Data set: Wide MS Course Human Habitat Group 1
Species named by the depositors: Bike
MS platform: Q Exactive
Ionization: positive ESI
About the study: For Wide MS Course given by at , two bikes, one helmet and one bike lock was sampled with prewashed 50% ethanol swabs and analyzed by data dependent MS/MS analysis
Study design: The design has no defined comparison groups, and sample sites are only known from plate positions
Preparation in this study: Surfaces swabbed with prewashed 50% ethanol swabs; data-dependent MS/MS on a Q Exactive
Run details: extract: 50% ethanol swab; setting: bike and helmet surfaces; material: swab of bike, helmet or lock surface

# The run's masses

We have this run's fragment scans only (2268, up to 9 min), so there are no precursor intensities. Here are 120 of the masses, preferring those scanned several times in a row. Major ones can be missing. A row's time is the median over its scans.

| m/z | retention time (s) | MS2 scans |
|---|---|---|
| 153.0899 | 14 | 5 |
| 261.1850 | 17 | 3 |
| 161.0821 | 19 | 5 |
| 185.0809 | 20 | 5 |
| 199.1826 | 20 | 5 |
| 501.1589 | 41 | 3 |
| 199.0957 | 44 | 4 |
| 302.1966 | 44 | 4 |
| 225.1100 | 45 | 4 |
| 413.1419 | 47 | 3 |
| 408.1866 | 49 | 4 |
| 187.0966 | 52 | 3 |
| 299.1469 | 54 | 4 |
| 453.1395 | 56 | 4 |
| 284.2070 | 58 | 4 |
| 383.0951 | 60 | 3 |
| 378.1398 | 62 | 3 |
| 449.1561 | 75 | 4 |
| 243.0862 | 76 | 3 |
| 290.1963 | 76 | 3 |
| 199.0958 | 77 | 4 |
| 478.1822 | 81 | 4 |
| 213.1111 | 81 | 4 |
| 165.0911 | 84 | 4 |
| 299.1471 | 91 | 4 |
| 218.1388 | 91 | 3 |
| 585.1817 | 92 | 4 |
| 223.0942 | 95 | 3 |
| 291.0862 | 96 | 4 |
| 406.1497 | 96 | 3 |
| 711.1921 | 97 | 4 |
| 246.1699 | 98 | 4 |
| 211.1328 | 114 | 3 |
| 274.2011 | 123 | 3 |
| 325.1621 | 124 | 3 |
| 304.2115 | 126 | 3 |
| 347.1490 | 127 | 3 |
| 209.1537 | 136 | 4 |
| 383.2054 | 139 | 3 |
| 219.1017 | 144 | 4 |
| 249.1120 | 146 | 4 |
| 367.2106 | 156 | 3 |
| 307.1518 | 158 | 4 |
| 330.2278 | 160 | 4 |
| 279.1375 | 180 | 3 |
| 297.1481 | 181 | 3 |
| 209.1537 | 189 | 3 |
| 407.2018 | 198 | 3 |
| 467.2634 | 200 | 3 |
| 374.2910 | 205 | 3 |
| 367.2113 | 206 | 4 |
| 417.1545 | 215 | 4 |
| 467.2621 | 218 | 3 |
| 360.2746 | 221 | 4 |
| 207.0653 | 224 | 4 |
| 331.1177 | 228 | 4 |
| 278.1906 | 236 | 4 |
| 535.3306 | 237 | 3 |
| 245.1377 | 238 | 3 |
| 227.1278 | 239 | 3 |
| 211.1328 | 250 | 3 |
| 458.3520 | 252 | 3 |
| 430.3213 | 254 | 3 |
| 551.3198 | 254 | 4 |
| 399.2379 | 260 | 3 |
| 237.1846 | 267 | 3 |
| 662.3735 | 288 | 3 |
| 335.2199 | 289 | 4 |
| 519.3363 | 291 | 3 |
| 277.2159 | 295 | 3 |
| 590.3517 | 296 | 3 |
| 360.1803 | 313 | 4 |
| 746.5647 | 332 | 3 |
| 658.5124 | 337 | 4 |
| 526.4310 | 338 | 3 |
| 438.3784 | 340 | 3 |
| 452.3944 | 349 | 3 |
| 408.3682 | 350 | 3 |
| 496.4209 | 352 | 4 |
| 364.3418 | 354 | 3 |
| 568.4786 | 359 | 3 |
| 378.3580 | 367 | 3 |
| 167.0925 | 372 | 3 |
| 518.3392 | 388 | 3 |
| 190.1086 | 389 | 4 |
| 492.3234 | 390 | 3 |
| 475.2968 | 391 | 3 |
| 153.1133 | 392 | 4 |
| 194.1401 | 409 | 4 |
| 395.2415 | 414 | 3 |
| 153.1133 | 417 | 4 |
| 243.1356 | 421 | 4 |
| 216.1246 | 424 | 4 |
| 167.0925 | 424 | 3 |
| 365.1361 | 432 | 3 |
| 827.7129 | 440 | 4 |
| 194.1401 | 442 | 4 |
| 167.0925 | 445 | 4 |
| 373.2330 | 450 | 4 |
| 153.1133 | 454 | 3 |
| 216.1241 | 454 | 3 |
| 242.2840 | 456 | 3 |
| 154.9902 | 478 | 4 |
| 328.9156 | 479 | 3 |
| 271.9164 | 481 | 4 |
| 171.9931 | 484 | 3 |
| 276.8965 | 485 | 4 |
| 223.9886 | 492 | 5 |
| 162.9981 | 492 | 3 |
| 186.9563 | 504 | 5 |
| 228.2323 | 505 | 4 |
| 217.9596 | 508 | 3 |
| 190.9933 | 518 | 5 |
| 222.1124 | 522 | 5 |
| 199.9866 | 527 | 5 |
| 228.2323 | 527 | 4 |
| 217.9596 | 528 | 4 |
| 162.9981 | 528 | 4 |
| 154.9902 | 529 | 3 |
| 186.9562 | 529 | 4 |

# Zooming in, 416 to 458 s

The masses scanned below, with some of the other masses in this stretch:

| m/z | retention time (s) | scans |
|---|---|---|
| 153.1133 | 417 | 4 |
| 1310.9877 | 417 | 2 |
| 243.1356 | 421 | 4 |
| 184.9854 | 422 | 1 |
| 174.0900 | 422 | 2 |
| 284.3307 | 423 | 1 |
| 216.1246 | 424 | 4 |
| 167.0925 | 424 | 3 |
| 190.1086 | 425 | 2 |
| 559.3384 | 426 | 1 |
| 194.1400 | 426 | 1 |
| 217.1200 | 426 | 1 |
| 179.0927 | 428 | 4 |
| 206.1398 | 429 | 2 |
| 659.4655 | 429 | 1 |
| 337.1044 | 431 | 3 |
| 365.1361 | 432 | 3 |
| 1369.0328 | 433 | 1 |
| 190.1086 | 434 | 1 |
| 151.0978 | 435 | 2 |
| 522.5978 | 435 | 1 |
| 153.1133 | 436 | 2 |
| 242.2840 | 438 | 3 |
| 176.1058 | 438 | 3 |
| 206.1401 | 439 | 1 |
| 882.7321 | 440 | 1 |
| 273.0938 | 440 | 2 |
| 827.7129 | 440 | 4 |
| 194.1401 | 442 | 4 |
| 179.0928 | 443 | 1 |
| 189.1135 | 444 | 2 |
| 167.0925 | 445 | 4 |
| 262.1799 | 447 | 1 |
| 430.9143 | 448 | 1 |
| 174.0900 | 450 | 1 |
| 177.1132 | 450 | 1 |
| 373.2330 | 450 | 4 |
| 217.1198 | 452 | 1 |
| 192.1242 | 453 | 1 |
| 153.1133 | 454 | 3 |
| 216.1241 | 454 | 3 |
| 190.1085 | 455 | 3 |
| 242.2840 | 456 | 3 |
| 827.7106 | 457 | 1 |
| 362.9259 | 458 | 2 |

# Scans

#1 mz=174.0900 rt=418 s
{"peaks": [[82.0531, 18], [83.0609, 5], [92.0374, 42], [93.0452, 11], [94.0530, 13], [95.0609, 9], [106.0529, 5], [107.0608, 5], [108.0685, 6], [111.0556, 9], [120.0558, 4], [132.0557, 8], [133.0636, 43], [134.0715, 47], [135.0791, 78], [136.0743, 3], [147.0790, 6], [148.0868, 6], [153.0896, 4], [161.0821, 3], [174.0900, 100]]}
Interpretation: Low-mass fragments fit 132.0557 C7H6N3+, 120.0558 C6H6N3+, 107.0608 C6H7N2+, 95.0609 C5H7N2+. No confident formula. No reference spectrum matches.

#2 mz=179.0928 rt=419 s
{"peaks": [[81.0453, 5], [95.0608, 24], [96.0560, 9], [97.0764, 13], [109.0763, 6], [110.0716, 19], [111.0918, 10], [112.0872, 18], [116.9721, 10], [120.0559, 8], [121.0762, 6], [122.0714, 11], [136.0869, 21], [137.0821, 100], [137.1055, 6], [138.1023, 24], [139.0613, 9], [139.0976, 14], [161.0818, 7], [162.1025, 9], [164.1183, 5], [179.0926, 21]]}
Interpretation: Precursor loses C2H2O to 137.0821, HNCO to 136.0869. Assigned ions: 137.0821 C6H9N4+, 136.0869 C7H10N3+, 95.0608 C5H7N2+. C8H11N4O+; most likely C8H10N4O as [M+H]+. No structure assigned.

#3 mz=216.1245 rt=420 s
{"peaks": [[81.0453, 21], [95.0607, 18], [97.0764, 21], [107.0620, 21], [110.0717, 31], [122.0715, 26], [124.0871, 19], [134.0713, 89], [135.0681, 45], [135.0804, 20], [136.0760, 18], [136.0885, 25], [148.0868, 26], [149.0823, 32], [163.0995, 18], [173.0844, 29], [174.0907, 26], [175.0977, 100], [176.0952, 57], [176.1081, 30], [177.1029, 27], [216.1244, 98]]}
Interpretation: Ion formula probably C11H14N5+. The call may need more than this one scan.

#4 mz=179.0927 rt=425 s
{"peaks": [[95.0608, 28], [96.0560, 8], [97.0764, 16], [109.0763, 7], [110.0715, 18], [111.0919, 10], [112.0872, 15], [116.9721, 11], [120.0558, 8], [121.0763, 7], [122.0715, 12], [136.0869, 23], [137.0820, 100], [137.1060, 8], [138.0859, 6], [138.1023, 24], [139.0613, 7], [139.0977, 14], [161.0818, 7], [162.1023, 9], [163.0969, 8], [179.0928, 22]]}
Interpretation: Precursor loses C2H2O to 137.0820, HNCO to 136.0869. Peaks explained: 137.0820 C6H9N4+, 136.0869 C7H10N3+, 95.0608 C5H7N2+. C8H11N4O+; most likely C8H10N4O as [M+H]+. No structure assigned.

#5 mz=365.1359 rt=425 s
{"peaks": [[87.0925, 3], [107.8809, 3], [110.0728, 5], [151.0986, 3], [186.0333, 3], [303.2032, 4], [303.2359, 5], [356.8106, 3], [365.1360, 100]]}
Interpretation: Ion formula C20H22NaO5+; adduct and structure open. Another ion of the same compound would help confirm this.

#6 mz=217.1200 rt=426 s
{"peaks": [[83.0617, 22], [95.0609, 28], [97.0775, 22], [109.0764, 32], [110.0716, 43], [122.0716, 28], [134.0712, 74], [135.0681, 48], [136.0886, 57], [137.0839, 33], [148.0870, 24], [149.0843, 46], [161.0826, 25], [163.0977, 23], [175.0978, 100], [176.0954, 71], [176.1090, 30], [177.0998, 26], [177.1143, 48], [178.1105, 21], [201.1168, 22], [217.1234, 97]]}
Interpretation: Low-mass fragments fit 148.0870 C8H10N3+, 134.0712 C7H8N3+, 109.0764 C6H9N2+, 95.0609 C5H7N2+. No confident formula. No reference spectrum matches.

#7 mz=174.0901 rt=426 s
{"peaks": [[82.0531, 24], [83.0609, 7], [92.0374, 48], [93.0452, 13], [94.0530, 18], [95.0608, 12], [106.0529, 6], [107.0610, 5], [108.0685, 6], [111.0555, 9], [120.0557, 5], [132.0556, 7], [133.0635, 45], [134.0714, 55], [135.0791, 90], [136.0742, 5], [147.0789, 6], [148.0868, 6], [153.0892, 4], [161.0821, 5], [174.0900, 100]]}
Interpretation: Low-mass fragments fit 134.0714 C7H8N3+, 132.0556 C7H6N3+, 120.0557 C6H6N3+, 107.0610 C6H7N2+. No confident formula. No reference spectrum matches.

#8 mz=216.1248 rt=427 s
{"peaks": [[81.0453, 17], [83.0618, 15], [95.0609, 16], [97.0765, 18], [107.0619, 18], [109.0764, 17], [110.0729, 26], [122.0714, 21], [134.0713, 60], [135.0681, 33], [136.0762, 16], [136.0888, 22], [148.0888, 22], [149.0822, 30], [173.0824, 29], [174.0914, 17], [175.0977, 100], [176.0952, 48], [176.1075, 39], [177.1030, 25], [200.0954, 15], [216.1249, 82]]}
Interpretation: Ion formula probably C11H14N5+. The call may need more than this one scan.

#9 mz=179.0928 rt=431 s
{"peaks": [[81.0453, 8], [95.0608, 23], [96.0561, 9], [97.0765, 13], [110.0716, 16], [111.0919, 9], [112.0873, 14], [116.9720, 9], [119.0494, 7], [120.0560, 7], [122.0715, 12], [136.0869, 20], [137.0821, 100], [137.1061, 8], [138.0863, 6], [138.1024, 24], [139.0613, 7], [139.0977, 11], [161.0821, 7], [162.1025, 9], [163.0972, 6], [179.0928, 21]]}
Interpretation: Precursor loses C2H2O to 137.0821, HNCO to 136.0869. C8H11N4O+; most likely C8H10N4O as [M+H]+. No structure assigned.

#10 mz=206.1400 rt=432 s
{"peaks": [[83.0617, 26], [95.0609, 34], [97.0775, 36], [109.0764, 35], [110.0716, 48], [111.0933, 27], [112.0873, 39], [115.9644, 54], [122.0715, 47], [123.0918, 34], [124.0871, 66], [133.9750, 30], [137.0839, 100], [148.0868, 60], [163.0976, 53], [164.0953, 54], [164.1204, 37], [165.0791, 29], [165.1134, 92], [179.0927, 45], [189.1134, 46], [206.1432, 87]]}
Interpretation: Precursor loses NH3 to 189.1134. Low-mass fragments fit 148.0868 C8H10N3+, 124.0871 C6H10N3+, 122.0715 C6H8N3+, 109.0764 C6H9N2+, 95.0609 C5H7N2+. No confident formula. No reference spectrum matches.

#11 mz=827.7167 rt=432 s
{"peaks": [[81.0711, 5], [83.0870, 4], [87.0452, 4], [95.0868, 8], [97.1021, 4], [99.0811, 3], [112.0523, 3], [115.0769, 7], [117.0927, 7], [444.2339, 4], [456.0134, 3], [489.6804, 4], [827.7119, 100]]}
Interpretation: Ion formula probably C53H95O6+. A better scan would help confirm this.

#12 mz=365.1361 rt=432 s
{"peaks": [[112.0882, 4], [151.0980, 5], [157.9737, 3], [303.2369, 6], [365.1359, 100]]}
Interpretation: Ion formula probably C20H22NaO5+. Another ion of the same compound would help confirm this.

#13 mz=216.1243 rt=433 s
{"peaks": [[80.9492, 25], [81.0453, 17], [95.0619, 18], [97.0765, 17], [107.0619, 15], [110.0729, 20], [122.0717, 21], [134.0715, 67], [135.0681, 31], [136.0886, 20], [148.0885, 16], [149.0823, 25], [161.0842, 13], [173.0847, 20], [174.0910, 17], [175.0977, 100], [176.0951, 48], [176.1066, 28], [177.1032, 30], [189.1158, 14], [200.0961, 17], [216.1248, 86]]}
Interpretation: Ion formula probably C11H14N5+. The call may need more than this one scan.

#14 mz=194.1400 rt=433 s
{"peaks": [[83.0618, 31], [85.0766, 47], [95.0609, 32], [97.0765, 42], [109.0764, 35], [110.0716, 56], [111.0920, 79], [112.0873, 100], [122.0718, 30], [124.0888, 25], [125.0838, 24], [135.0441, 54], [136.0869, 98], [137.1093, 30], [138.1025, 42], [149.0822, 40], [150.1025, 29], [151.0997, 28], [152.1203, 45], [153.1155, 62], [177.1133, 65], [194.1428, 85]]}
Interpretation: Precursor loses NH3 to 177.1133, C2H7N to 149.0822. Ranked ion formulas (unconfirmed): C9H16N5+, score 0.83. Top candidate: [M+H]+ of C9H15N5. If C9H16N5+: fragments: 136.0869 C7H10N3+, 112.0873 C5H10N3+. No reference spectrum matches.

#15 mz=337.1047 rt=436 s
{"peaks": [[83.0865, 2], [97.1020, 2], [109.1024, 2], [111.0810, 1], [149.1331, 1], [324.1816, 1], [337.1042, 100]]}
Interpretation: Ion formula probably C18H18NaO5+. A better scan would help confirm this.

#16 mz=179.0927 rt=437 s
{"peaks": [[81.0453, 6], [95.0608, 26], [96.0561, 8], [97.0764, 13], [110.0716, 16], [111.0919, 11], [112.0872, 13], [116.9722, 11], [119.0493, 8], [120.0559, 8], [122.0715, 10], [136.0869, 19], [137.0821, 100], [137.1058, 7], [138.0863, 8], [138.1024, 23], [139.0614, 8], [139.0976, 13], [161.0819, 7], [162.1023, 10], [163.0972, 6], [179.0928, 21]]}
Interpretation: Precursor loses C2H2O to 137.0821, HNCO to 136.0869. Assigned ions: 137.0821 C6H9N4+, 95.0608 C5H7N2+. C8H11N4O+; most likely C8H10N4O as [M+H]+. No structure assigned.

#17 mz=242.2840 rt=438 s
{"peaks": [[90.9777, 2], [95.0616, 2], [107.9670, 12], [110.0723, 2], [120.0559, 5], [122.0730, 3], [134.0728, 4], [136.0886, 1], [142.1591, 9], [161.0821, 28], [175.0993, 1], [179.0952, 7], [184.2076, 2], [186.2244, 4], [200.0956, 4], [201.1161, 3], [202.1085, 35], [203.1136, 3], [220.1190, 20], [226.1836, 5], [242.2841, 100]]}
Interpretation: Ion formula probably C16H36N+.

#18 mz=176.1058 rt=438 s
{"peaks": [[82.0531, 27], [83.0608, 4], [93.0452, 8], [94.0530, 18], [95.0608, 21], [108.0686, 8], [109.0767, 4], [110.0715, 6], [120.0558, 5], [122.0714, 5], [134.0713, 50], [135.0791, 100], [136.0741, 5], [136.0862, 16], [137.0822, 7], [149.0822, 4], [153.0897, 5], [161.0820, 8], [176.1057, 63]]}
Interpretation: Low-mass fragments fit 136.0862 C7H10N3+, 134.0713 C7H8N3+, 120.0558 C6H6N3+. No confident formula. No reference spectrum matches.

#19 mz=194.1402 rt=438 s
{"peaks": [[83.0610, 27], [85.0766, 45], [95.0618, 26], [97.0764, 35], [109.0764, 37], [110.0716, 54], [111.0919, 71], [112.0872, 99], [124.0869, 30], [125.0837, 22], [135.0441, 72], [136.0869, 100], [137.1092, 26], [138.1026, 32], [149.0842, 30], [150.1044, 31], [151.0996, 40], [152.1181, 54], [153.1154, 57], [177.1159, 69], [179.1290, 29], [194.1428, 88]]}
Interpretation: Low-mass fragments fit 152.1181 C8H14N3+, 136.0869 C7H10N3+, 111.0919 C6H11N2+, 109.0764 C6H9N2+, 85.0766 C4H9N2+. No confident formula. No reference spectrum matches.

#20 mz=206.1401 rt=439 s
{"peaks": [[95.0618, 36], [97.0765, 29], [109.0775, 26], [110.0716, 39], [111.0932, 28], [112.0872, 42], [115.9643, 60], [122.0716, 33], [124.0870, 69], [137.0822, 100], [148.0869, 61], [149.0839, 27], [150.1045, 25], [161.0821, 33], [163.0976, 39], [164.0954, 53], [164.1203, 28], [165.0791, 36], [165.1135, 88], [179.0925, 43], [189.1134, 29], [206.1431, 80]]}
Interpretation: Precursor loses NH3 to 189.1134, C2H7N to 161.0821. Ranked ion formulas (unconfirmed): C10H16N5+, score 0.57. If C10H16N5+: peaks explained: 165.1135 C8H13N4+, 148.0869 C8H10N3+, 137.0822 C6H9N4+, 124.0870 C6H10N3+, 112.0872 C5H10N3+, 110.0716 C5H8N3+. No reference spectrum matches.

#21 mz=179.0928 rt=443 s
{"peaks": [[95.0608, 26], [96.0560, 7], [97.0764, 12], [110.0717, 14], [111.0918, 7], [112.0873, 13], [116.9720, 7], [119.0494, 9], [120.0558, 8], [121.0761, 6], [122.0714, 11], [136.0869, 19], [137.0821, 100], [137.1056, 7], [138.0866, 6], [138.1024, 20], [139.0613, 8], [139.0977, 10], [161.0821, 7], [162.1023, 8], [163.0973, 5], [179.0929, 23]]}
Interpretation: Precursor loses C2H2O to 137.0821, HNCO to 136.0869. Fragments: 137.0821 C6H9N4+, 136.0869 C7H10N3+, 95.0608 C5H7N2+. C8H11N4O+; most likely C8H10N4O as [M+H]+. No structure assigned.

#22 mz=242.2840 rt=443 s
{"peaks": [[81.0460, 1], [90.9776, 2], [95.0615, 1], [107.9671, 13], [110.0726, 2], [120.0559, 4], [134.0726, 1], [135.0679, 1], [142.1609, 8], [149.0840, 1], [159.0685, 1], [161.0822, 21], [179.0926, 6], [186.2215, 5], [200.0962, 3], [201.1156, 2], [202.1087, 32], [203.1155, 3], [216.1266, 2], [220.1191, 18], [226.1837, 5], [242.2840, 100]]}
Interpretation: Precursor loses C4H8 to 186.2215. Ion formula probably C16H36N+.

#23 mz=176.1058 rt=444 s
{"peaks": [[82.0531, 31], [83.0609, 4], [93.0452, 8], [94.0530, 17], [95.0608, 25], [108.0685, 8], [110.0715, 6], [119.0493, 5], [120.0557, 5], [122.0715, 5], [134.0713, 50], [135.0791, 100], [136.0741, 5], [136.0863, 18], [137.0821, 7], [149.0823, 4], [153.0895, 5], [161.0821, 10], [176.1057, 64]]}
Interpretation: Low-mass fragments fit 136.0863 C7H10N3+, 134.0713 C7H8N3+, 120.0557 C6H6N3+. No confident formula. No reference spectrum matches.

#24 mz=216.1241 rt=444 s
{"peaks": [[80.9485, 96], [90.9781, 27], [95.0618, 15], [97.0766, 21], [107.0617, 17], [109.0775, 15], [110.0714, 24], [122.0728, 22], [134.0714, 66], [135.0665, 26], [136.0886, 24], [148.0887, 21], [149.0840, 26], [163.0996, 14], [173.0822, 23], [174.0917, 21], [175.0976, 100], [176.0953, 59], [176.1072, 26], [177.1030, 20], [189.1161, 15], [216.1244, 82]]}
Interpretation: Ion formula probably C11H14N5+. The call may need more than this one scan.

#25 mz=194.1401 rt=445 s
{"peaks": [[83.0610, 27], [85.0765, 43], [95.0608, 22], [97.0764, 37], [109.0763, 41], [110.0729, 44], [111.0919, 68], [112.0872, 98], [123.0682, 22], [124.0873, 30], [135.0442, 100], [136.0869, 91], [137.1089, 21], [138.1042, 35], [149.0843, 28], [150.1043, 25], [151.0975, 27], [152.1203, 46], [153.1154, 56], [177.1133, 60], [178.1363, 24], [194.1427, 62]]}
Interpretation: Precursor loses NH3 to 177.1133. Fragment formulas: 136.0869 C7H10N3+, 112.0872 C5H10N3+. Ion formula C9H16N5+; adduct and structure open.

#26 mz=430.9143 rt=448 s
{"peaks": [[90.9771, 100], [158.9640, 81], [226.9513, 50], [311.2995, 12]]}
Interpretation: Likely salt cluster ion.

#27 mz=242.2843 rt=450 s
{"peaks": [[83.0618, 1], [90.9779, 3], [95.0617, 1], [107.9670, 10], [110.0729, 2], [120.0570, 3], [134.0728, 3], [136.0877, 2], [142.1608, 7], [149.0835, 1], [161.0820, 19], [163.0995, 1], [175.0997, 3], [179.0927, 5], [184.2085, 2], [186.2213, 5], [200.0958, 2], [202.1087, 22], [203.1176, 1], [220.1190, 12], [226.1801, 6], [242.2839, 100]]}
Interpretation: Precursor loses C4H8 to 186.2213. Ion formula probably C16H36N+.

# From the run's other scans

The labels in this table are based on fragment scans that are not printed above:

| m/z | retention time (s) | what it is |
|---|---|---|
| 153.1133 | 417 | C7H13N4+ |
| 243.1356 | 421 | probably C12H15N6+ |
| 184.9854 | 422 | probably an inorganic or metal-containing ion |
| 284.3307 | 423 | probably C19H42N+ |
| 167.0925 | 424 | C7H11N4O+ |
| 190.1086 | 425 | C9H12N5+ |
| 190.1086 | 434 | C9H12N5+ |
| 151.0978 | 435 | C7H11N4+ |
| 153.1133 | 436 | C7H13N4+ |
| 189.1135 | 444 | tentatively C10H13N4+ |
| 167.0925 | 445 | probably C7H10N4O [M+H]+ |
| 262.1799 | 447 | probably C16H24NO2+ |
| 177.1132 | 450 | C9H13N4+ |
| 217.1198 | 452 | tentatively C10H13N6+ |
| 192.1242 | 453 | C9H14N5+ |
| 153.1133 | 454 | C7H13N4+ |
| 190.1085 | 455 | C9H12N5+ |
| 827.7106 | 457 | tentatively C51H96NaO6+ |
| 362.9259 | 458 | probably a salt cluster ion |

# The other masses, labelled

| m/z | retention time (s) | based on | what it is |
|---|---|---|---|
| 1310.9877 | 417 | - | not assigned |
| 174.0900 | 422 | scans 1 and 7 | not assigned |
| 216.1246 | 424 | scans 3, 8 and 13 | tentatively C11H14N5+ |
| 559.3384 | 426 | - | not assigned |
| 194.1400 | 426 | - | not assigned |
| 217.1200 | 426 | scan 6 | not assigned |
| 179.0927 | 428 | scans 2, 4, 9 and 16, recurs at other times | probably C8H10N4O [M+H]+ (perhaps background, or a peak's tail) |
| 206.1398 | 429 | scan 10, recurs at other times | not assigned (perhaps background, or a peak's tail) |
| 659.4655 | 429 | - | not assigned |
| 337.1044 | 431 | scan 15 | tentatively C18H18NaO5+ |
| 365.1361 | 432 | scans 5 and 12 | probably C20H22NaO5+ |
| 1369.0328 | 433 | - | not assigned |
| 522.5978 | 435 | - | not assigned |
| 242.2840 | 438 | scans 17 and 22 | tentatively C16H36N+ |
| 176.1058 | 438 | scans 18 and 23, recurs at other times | not assigned (perhaps background, or a peak's tail) |
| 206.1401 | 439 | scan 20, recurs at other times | not assigned (perhaps background, or a peak's tail) |
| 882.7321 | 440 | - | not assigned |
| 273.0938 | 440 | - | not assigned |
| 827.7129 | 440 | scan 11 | tentatively C53H95O6+ |
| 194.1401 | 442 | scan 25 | probably C9H16N5+ |
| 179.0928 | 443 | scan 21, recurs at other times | probably C8H10N4O [M+H]+ (perhaps background, or a peak's tail) |
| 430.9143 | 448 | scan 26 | probably a salt cluster ion |
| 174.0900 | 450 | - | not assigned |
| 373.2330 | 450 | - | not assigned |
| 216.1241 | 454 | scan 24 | tentatively C11H14N5+ |
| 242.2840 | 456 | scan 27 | tentatively C16H36N+ |